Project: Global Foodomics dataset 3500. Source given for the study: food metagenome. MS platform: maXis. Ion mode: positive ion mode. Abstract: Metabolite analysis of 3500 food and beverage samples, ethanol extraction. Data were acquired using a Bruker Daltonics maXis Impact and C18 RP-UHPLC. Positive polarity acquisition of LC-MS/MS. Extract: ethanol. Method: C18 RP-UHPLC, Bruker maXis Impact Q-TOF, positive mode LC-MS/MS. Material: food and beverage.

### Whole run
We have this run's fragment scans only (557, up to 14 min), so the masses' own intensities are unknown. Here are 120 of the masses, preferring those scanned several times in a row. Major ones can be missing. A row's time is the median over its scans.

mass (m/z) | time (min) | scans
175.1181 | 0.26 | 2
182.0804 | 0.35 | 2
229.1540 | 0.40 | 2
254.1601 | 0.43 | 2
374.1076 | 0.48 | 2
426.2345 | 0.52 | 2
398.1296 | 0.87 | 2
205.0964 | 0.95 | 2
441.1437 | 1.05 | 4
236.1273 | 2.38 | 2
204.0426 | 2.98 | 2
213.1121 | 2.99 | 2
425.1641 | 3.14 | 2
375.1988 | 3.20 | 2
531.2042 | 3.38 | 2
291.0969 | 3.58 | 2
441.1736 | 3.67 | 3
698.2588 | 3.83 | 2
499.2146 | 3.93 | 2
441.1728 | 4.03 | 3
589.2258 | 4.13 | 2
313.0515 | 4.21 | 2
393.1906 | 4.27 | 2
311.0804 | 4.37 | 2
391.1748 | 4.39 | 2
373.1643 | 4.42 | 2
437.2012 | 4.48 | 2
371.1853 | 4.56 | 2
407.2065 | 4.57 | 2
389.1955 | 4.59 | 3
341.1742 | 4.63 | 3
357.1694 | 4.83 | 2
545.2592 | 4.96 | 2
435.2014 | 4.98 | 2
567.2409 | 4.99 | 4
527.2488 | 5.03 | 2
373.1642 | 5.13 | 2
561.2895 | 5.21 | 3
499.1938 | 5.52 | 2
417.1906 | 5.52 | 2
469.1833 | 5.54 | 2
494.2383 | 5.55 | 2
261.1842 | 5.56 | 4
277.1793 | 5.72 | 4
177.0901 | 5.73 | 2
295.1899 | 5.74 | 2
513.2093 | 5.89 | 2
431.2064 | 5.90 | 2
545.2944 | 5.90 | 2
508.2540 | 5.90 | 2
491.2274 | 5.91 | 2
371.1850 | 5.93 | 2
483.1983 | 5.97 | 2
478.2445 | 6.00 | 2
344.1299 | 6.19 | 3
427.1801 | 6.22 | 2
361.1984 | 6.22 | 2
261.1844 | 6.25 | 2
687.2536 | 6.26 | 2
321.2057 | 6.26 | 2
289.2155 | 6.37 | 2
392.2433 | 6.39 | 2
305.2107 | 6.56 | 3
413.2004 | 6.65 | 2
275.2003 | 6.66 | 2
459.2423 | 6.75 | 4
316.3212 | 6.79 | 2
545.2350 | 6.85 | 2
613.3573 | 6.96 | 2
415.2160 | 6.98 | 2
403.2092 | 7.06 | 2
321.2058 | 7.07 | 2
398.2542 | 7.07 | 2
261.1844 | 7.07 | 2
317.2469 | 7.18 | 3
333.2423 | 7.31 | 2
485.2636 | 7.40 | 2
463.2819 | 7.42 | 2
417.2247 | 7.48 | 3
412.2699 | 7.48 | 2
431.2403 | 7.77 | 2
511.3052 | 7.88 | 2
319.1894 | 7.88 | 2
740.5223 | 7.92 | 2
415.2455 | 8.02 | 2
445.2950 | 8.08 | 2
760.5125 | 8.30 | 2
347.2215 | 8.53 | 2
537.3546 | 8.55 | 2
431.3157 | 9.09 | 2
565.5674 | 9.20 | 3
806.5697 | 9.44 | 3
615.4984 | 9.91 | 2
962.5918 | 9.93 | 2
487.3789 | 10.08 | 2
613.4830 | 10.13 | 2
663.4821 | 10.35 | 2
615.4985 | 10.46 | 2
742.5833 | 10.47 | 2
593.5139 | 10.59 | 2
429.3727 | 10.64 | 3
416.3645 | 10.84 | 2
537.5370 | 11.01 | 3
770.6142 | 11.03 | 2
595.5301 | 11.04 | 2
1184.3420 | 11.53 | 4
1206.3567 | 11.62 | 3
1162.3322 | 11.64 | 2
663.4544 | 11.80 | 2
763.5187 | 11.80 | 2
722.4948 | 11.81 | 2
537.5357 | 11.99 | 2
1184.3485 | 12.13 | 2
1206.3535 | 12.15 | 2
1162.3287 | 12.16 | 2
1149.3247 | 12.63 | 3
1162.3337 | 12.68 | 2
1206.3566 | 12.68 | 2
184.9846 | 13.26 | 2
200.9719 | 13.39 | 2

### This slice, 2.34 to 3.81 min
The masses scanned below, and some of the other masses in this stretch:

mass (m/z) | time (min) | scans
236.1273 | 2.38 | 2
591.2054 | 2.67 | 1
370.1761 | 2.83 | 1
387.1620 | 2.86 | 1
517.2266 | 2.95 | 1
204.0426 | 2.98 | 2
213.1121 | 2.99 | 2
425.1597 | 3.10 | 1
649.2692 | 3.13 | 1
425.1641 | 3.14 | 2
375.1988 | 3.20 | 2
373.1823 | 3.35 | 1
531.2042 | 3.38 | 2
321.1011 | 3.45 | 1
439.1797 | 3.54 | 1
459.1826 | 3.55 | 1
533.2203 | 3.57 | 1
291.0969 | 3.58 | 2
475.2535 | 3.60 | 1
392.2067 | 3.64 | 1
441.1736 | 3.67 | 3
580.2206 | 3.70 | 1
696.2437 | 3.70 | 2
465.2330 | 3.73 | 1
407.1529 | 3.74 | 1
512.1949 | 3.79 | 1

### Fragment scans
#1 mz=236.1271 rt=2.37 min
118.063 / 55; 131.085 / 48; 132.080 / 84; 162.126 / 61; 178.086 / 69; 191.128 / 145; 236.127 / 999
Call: C13H18NO3+; most likely C13H17NO3 as [M+H]+. No structure assigned.
Assigned peaks: 131.085 = C10H11+ | 132.080 = C9H10N+ | 162.126 = C11H16N+ loss of C2H2O3 | 178.086 = C10H12NO2+ loss of C3H6O | 236.127 = precursor

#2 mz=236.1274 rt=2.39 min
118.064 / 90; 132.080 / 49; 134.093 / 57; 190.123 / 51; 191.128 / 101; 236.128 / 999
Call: C13H18NO3+; most likely C13H17NO3 as [M+H]+. No structure assigned.
Assigned peaks: 118.064 = C8H8N+ | 132.080 = C9H10N+ | 190.123 = C12H16NO+ loss of CH2O2 | 236.128 = precursor

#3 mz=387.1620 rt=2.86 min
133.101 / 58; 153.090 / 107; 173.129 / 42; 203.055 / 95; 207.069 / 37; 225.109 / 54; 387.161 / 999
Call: C16H28NaO9+; most likely C16H28O9 as [M+Na]+. No structure assigned. This ion alone may not settle the call.
Assigned peaks: 133.101 = C10H13+ | 153.090 = C9H13O2+ | 203.055 = C8H11O6+ | 225.109 = C10H18NaO4+ | 387.161 = precursor

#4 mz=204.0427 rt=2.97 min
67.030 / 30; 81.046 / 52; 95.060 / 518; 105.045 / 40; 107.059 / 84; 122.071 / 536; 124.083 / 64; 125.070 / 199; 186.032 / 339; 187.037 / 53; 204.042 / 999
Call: C6H10N3O3S+; most likely C6H9N3O3S as [M+H]+. No structure assigned.
Assigned peaks: 95.060 = C5H7N2+ | 105.045 = C6H5N2+ | 107.059 = C6H7N2+ loss of H3NO3S | 122.071 = C6H8N3+ loss of H2O3S | 125.070 = C6H9N2O+ loss of HNO2S | 186.032 = C6H8N3O2S+ loss of H2O | 204.042 = precursor

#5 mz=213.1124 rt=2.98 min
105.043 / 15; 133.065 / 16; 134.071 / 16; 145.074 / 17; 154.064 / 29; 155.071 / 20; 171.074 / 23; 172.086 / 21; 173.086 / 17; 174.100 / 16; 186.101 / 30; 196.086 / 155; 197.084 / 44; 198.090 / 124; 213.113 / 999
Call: C12H13N4+; most likely C12H12N4 as [M+H]+. No structure assigned. A better scan would help confirm this.
Assigned peaks: 134.071 = C7H8N3+ loss of C5H5N | 154.064 = C11H8N+ loss of CH5N3 | 172.086 = C10H10N3+ loss of C2H3N | 186.101 = C11H12N3+ loss of HCN | 196.086 = C12H10N3+ loss of NH3 | 213.113 = precursor
Candidates for C12H12N4 [M+H]+, with the chance of each: CN1c2ccccc2CNc2cncnc21 (35%) | not listed (65%)

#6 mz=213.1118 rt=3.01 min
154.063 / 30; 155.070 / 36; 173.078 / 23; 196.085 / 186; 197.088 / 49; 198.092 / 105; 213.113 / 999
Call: C12H13N4+; most likely C12H12N4 as [M+H]+. No structure assigned. A better scan would help confirm this.
Assigned peaks: 154.063 = C11H8N+ loss of CH5N3 | 196.085 = C12H10N3+ loss of NH3 | 213.113 = precursor
Candidates for C12H12N4 [M+H]+, with the chance of each: CN1c2ccccc2CNc2cncnc21 (31%) | not listed (69%)

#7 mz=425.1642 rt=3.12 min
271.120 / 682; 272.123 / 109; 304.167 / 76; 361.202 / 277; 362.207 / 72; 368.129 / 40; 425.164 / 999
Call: Formula candidates: C22H25N4O3S+, score 0.21. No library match.

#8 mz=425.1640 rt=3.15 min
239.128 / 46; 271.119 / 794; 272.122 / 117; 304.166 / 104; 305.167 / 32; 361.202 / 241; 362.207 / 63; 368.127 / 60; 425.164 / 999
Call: Formula candidates: C22H25N4O3S+, score 0.24. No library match.

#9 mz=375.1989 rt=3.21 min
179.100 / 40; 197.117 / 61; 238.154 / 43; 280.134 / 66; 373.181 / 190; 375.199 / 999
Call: Tentative composition C16H32NaO8+. This ion alone may not settle the call.

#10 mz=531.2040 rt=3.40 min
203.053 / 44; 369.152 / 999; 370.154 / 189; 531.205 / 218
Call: C22H36NaO13+; most likely C22H36O13 as [M+Na]+. No structure assigned.

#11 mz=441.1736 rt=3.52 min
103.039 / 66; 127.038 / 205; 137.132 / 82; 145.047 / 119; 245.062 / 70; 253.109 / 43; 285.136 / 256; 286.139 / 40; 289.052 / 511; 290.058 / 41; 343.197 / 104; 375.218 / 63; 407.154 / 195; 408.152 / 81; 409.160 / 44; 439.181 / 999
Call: The ion is C19H30NaO10+. A better scan would help confirm this.

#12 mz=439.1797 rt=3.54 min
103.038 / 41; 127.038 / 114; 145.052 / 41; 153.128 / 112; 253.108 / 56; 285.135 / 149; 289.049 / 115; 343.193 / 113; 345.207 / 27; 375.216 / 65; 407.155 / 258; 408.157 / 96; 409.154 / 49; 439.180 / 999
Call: Tentative composition C19H27N4O8+. This ion alone may not settle the call.
Assigned peaks: 103.038 = C4H7O3+ | 127.038 = C6H7O3+ | 407.155 = C18H23N4O7+ loss of CH4O | 439.180 = precursor

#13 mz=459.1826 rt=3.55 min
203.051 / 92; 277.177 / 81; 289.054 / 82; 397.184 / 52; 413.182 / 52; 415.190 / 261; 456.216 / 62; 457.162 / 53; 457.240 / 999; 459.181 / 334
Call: The ion is C19H32NaO11+. A better scan would help confirm this. Some main peaks are unassigned, so the spectrum may be mixed.

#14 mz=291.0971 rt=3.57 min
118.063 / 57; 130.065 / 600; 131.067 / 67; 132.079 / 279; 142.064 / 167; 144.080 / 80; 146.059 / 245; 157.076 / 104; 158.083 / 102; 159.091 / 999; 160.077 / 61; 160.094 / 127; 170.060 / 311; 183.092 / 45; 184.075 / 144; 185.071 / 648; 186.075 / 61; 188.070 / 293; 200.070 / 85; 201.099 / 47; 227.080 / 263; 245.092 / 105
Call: Tentatively Malonyltryptophan, O=C(O)CC(=O)NC(Cc1c[nH]c2ccccc12)C(=O)O (C14H14N2O5, [M+H]+). Likely class: Carboxylic acids and derivatives.
Assigned peaks: 130.065 = C9H8N+ | 132.079 = C9H10N+ | 142.064 = C10H8N+ | 144.080 = C10H10N+ | 146.059 = C9H8NO+ | 157.076 = C10H9N2+ | 159.091 = C10H11N2+ | 170.060 = C11H8NO+ | 183.092 = C12H11N2+ | 184.075 = C12H10NO+ | 185.071 = C11H9N2O+ | 188.070 = C11H10NO2+ | 200.070 = C12H10NO2+ loss of C2H5NO3 | 227.080 = C13H11N2O2+ loss of CH2O2 + H2O | 245.092 = C13H13N2O3+ loss of CH2O2
Candidates for C14H14N2O5 [M+H]+, with the chance of each: Malonyltryptophan, O=C(O)CC(=O)NC(Cc1c[nH]c2ccccc12)C(=O)O (67%) | not listed (33%)

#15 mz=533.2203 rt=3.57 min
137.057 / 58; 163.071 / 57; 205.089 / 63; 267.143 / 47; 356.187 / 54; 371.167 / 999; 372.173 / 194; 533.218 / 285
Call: C22H38NaO13+; most likely C22H38O13 as [M+Na]+. No structure assigned.
Assigned peaks: 163.071 = C8H12NaO2+ | 267.143 = C11H23O7+ | 533.218 = precursor
Candidates for C22H38O13 [M+Na]+, with the chance of each: CC(C)CC(=O)OC1C(CO)OC(OC2(CO)OC(CO)C(O)C2O)C(OC(=O)CC(C)C)C1O (5%) | CC(C)CC(=O)OC1C(CO)OC(OC2(CO)OC(CO)C(O)C2O)C(O)C1OC(=O)CC(C)C (4%) | CCC(C)C(=O)OC1C(O)C(OC2(CO)OC(CO)C(O)C2O)OC(CO)C1OC(=O)CC(C)C (3%) | not listed (88%)

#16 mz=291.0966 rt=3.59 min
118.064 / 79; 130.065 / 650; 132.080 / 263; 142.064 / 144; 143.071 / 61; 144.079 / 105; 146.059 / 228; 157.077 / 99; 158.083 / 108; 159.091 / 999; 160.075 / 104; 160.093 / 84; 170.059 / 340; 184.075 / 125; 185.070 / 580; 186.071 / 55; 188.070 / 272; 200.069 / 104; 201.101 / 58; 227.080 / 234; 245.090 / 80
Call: Tentatively Malonyltryptophan, O=C(O)CC(=O)NC(Cc1c[nH]c2ccccc12)C(=O)O (C14H14N2O5, [M+H]+). Likely class: Carboxylic acids and derivatives.
Assigned peaks: 118.064 = C8H8N+ | 130.065 = C9H8N+ | 132.080 = C9H10N+ | 142.064 = C10H8N+ | 144.079 = C10H10N+ | 146.059 = C9H8NO+ | 159.091 = C10H11N2+ | 160.075 = C10H10NO+ | 170.059 = C11H8NO+ | 184.075 = C12H10NO+ | 185.070 = C11H9N2O+ | 188.070 = C11H10NO2+ | 200.069 = C12H10NO2+ loss of C2H5NO3 | 201.101 = C12H13N2O+ loss of C2H2O4 | 227.080 = C13H11N2O2+ loss of CH2O2 + H2O | 245.090 = C13H13N2O3+ loss of CH2O2
Candidates for C14H14N2O5 [M+H]+, with the chance of each: Malonyltryptophan, O=C(O)CC(=O)NC(Cc1c[nH]c2ccccc12)C(=O)O (67%) | not listed (33%)

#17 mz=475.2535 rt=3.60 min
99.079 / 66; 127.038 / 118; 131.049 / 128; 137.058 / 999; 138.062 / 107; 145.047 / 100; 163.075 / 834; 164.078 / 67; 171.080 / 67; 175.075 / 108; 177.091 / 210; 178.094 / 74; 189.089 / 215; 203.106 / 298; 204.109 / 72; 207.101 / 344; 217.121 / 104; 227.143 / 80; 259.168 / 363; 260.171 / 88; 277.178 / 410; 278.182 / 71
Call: C23H39O10+; most likely C23H38O10 as [M+H]+. No structure assigned. Likely class: Fatty Acyls.
Assigned peaks: 99.079 = C6H11O+ | 127.038 = C6H7O3+ | 131.049 = C9H7O+ | 145.047 = C6H9O4+ | 163.075 = C10H11O2+ | 171.080 = C12H11O+ | 175.075 = C11H11O2+ | 177.091 = C11H13O2+ | 189.089 = C12H13O2+ | 203.106 = C13H15O2+ | 207.101 = C12H15O3+ | 217.121 = C14H17O2+ | 227.143 = C16H19O+ | 259.168 = C17H23O2+ | 277.178 = C17H25O3+

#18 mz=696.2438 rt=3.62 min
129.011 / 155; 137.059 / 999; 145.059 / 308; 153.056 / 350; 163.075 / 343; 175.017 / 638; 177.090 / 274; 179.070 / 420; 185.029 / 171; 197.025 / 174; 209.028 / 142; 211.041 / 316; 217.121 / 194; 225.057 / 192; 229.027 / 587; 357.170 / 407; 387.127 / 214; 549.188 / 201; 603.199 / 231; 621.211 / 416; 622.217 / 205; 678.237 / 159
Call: Neutral losses: C2H5NO2 to 621.211. Fragments with one fitting formula: 145.059 C5H9N2O3+. No confident formula. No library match.

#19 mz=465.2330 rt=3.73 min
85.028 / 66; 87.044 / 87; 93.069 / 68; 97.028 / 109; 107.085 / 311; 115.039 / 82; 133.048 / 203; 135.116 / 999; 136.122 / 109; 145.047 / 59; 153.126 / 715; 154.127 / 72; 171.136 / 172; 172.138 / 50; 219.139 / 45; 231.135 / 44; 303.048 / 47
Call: C21H37O11+; most likely C21H36O11 as [M+H]+. No structure assigned.
Assigned peaks: 85.028 = C4H5O2+ | 87.044 = C4H7O2+ | 93.069 = C7H9+ | 97.028 = C5H5O2+ | 107.085 = C8H11+ | 115.039 = C5H7O3+ | 133.048 = C5H9O4+ | 135.116 = C10H15+ | 153.126 = C10H17O+ | 171.136 = C10H19O2+ | 231.135 = C15H19O2+

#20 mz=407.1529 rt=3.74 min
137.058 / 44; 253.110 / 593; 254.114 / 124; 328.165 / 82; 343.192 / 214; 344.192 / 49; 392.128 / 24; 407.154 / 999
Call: Tentative composition C17H27O11+. This ion alone may not settle the call.

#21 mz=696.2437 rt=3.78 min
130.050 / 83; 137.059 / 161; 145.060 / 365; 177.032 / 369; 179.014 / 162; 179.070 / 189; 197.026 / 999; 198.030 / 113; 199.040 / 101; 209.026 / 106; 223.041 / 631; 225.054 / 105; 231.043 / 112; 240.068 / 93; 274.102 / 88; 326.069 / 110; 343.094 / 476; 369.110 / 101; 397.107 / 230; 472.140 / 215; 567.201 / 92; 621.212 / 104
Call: Neutral losses: C2H5NO2 to 621.212. Fragments with one fitting formula: 130.050 C5H8NO3+. No confident formula. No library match.

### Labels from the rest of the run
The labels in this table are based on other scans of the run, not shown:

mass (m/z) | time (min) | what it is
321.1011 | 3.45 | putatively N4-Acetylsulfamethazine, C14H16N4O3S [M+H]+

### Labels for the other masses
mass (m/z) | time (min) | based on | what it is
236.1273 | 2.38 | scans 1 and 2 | probably C13H17NO3 [M+H]+
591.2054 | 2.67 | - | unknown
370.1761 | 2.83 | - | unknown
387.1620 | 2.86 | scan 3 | probably C16H28O9 [M+Na]+
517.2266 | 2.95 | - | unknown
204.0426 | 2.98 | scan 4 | probably C6H9N3O3S [M+H]+
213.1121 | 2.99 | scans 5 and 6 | probably C12H12N4 [M+H]+
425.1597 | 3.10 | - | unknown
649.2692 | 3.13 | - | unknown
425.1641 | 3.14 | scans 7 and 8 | unknown
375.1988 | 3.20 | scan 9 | tentatively C16H32NaO8+
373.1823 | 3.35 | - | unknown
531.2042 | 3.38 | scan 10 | probably C22H36O13 [M+Na]+
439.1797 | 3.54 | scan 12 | tentatively C19H27N4O8+
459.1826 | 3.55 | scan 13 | probably C19H32NaO11+ (the spectrum may be mixed)
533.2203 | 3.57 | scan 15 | probably C22H38O13 [M+Na]+
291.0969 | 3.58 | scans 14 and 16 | tentatively Malonyltryptophan, C14H14N2O5 [M+H]+
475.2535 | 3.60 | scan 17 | probably C23H38O10 [M+H]+
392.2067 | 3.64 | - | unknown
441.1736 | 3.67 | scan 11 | probably C19H30NaO10+
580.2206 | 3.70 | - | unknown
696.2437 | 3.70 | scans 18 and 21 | unknown
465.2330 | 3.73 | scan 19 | probably C21H36O11 [M+H]+
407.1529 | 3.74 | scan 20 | tentatively C17H27O11+
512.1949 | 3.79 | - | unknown